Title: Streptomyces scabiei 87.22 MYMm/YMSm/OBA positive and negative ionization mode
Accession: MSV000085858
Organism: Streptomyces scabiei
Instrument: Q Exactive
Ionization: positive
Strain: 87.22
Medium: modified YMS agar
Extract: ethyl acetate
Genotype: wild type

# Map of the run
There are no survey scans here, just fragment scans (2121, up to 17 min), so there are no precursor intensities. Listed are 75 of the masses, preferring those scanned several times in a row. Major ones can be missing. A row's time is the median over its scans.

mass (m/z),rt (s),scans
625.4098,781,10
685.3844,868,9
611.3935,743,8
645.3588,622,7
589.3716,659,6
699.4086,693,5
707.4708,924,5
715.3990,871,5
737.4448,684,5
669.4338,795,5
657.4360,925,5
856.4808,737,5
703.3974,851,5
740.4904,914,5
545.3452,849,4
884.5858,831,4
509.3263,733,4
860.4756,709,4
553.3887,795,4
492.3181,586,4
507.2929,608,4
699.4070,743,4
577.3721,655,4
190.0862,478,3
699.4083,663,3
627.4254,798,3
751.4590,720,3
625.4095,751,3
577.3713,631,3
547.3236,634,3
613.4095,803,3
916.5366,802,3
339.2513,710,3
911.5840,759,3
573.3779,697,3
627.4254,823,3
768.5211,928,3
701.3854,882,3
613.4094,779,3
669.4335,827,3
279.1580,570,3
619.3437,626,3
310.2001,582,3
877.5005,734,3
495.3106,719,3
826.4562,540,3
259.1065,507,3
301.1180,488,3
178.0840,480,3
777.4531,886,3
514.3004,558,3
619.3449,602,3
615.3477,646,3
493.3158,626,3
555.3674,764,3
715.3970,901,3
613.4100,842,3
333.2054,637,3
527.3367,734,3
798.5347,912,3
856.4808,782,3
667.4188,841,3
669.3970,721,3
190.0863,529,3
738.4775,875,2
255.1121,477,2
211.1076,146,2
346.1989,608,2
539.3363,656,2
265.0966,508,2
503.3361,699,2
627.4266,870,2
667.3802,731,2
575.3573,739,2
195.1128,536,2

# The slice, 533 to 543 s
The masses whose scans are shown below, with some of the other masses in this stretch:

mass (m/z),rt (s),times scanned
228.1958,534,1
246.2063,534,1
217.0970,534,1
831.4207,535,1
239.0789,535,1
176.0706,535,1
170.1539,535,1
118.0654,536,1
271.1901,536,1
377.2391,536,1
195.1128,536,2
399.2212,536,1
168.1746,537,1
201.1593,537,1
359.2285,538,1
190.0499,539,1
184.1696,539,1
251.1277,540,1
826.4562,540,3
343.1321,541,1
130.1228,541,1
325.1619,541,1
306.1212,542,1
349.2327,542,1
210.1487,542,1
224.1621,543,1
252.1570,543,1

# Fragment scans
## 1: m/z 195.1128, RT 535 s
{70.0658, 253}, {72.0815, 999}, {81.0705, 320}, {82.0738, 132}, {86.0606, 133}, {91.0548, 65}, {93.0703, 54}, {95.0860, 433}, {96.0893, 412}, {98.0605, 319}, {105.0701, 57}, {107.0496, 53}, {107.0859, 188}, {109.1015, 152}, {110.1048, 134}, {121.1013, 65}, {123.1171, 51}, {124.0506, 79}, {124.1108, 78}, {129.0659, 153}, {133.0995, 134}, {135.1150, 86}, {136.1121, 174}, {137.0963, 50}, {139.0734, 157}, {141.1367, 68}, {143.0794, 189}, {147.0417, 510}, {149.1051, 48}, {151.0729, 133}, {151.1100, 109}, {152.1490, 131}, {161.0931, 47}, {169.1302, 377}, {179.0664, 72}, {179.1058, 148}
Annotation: Assigned ions: 95.0860 C7H11+, 81.0705 C6H9+, 72.0815 C4H10N+. Ion formula probably C10H15N2O2+.

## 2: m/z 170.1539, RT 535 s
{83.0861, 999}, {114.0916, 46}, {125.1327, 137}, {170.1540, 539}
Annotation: Peaks explained: 125.1327 C9H17+, 114.0916 C6H12NO+, 83.0861 C6H11+. The ion is C10H20NO+.

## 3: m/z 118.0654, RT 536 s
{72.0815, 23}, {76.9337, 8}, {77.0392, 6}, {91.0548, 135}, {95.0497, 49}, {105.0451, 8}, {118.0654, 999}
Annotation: Fragment formulas: 91.0548 C7H7+, 77.0392 C6H5+. The ion is C8H8N+.

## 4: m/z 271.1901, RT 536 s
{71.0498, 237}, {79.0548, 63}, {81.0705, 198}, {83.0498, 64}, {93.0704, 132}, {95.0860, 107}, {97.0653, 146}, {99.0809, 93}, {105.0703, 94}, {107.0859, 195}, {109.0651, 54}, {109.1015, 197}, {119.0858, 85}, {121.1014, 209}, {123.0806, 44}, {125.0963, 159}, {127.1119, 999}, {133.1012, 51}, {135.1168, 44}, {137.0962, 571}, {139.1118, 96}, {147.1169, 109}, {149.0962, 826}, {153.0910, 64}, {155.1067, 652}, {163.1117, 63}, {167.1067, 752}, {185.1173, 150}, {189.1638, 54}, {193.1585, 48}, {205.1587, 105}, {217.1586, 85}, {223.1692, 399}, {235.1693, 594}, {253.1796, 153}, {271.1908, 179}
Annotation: Fragment formulas: 235.1693 C15H23O2+, 167.1067 C10H15O2+, 155.1067 C9H15O2+, 149.0962 C10H13O+, 137.0962 C9H13O+, 127.1119 C8H15O+. Likely formula C15H26O4 ([M+H]+, ion C15H27O4+).

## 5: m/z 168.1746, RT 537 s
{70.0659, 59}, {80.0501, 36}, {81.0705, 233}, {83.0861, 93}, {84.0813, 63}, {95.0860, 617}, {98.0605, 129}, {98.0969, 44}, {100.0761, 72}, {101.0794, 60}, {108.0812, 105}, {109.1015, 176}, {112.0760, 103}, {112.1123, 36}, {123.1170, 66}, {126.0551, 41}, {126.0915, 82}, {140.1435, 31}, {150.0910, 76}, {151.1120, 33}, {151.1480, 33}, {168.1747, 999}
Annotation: The ion is C11H22N+. This ion alone may not settle the call.

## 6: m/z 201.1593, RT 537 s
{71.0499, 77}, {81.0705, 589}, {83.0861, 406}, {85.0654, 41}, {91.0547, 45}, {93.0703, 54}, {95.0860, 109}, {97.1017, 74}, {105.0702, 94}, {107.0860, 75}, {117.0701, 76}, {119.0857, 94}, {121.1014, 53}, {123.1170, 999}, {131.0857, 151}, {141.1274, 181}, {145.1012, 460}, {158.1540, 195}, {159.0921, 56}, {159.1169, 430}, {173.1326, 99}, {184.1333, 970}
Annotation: Neutral losses: NH3 to 184.1333, HNCO to 158.1540. Small ions: 158.1540 C9H20NO+, 141.1274 C9H17O+, 123.1170 C9H15+, 83.0861 C6H11+, 81.0705 C6H9+. Formula: undetermined. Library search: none.

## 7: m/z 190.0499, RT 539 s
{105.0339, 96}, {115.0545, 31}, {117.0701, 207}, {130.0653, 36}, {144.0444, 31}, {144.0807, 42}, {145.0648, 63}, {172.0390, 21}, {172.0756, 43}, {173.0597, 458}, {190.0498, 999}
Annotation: Assigned ions: 172.0390 C10H6NO2+, 144.0444 C9H6NO+, 115.0545 C9H7+, 105.0339 C7H5O+. The ion is C10H8NO3+.

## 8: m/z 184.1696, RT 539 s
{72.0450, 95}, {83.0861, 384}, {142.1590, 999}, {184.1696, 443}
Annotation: Fragment formulas: 142.1590 C9H20N+, 83.0861 C6H11+, 72.0450 C3H6NO+. The ion is C11H22NO+.

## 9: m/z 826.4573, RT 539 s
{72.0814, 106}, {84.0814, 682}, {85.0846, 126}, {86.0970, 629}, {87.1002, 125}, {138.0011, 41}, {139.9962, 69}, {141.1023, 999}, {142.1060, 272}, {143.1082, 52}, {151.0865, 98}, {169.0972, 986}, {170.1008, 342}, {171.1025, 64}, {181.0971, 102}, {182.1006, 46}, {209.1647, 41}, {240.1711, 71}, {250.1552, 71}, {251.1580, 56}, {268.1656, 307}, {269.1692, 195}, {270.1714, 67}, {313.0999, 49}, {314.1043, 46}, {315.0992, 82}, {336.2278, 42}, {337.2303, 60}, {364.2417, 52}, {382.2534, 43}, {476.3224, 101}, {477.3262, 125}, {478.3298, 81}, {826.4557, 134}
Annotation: Small ions: 169.0972 C8H13N2O2+, 151.0865 C8H11N2O+, 141.1023 C7H13N2O+, 86.0970 C5H12N+, 84.0814 C5H10N+. Commonly read as 86.0970 (leucine or isoleucine immonium), 84.0814 (lysine or pipecolate immonium), though other structures fit. Formula: undetermined. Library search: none.

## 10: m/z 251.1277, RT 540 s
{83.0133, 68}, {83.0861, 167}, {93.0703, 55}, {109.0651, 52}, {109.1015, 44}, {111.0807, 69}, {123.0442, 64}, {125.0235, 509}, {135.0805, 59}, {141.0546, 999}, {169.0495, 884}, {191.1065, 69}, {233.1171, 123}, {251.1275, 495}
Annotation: Likely formula C14H18O4 ([M+H]+, ion C14H19O4+).

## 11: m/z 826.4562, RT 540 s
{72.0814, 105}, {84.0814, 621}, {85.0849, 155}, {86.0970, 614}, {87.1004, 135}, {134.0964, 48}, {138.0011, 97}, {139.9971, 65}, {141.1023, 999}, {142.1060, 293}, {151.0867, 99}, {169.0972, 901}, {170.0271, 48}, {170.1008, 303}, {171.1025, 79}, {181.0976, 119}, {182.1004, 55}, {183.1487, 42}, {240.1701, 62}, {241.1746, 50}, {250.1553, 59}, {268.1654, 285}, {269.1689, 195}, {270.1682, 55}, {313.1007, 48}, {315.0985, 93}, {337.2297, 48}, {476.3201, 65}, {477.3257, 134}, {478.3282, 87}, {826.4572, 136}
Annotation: Small ions: 169.0972 C8H13N2O2+, 151.0867 C8H11N2O+, 141.1023 C7H13N2O+, 86.0970 C5H12N+. Commonly read as 86.0970 (leucine or isoleucine immonium), though other structures fit. Formula: undetermined. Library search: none.

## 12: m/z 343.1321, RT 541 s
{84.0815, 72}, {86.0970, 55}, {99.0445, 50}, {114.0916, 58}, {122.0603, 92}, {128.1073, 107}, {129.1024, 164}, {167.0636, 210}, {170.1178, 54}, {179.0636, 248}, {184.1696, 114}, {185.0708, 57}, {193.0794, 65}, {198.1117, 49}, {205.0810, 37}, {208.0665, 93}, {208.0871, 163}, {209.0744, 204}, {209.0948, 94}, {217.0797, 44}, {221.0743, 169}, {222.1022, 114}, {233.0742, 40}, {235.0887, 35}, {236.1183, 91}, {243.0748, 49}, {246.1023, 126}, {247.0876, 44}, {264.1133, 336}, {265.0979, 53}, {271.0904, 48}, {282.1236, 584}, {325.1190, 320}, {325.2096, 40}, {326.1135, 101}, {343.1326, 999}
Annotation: Small ions: 129.1024 C6H13N2O+, 128.1073 C7H14NO+, 122.0603 C7H8NO+, 114.0916 C6H12NO+, 86.0970 C5H12N+. Formula: undetermined. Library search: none.

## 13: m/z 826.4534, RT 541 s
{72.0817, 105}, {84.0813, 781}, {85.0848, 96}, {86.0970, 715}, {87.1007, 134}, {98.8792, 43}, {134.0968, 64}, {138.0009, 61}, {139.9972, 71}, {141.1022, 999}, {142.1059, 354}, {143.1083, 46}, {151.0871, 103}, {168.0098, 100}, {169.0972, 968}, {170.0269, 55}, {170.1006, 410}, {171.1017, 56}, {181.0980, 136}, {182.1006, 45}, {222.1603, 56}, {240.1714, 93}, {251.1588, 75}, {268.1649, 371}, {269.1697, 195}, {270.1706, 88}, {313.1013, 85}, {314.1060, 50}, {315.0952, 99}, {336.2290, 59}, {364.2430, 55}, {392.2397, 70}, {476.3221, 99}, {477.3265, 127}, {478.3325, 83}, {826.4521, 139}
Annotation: Small ions: 169.0972 C8H13N2O2+, 151.0871 C8H11N2O+, 141.1022 C7H13N2O+, 86.0970 C5H12N+, 84.0813 C5H10N+. Commonly read as 86.0970 (leucine or isoleucine immonium), 84.0813 (lysine or pipecolate immonium), though other structures fit. Formula: undetermined. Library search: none.

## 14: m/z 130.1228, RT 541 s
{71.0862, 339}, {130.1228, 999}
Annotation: The ion is C7H16NO+.

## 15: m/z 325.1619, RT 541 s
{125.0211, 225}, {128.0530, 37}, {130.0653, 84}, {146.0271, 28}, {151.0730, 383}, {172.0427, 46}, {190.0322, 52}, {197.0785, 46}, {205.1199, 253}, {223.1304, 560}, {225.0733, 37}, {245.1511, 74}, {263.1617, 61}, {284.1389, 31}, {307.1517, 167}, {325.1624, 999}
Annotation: Assigned ions: 223.1304 C11H20NaO3+, 151.0730 C7H12NaO2+. Likely formula C15H26O6 ([M+Na]+, ion C15H26NaO6+).

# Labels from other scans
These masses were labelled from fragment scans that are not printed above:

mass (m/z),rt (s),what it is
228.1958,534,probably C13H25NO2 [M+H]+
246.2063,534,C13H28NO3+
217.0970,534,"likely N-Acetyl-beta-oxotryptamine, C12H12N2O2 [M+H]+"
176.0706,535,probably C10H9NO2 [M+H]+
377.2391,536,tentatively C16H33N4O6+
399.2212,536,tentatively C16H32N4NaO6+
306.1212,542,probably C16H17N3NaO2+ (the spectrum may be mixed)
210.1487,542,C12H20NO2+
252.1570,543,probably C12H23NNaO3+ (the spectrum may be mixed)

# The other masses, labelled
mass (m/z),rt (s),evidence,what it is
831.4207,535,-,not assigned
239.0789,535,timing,probably [M+Na]+ of the molecule that gives 217.0970 (likely N-Acetyl-beta-oxotryptamine)
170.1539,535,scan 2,C10H20NO+
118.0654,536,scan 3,C8H8N+
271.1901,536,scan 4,probably C15H26O4 [M+H]+
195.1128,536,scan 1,tentatively C10H15N2O2+
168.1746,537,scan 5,probably C11H22N+
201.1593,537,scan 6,not assigned
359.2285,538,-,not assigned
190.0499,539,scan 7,probably C10H8NO3+
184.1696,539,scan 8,C11H22NO+
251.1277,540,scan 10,probably C14H18O4 [M+H]+
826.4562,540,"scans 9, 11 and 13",not assigned
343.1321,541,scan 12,not assigned
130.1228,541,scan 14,C7H16NO+
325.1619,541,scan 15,probably C15H26O6 [M+Na]+
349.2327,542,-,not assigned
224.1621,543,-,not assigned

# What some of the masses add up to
- At 534 s, 2 masses probably come from one molecule, likely N-Acetyl-beta-oxotryptamine (C12H12N2O2): 217.0970 [M+H]+ and 239.0789 [M+Na]+.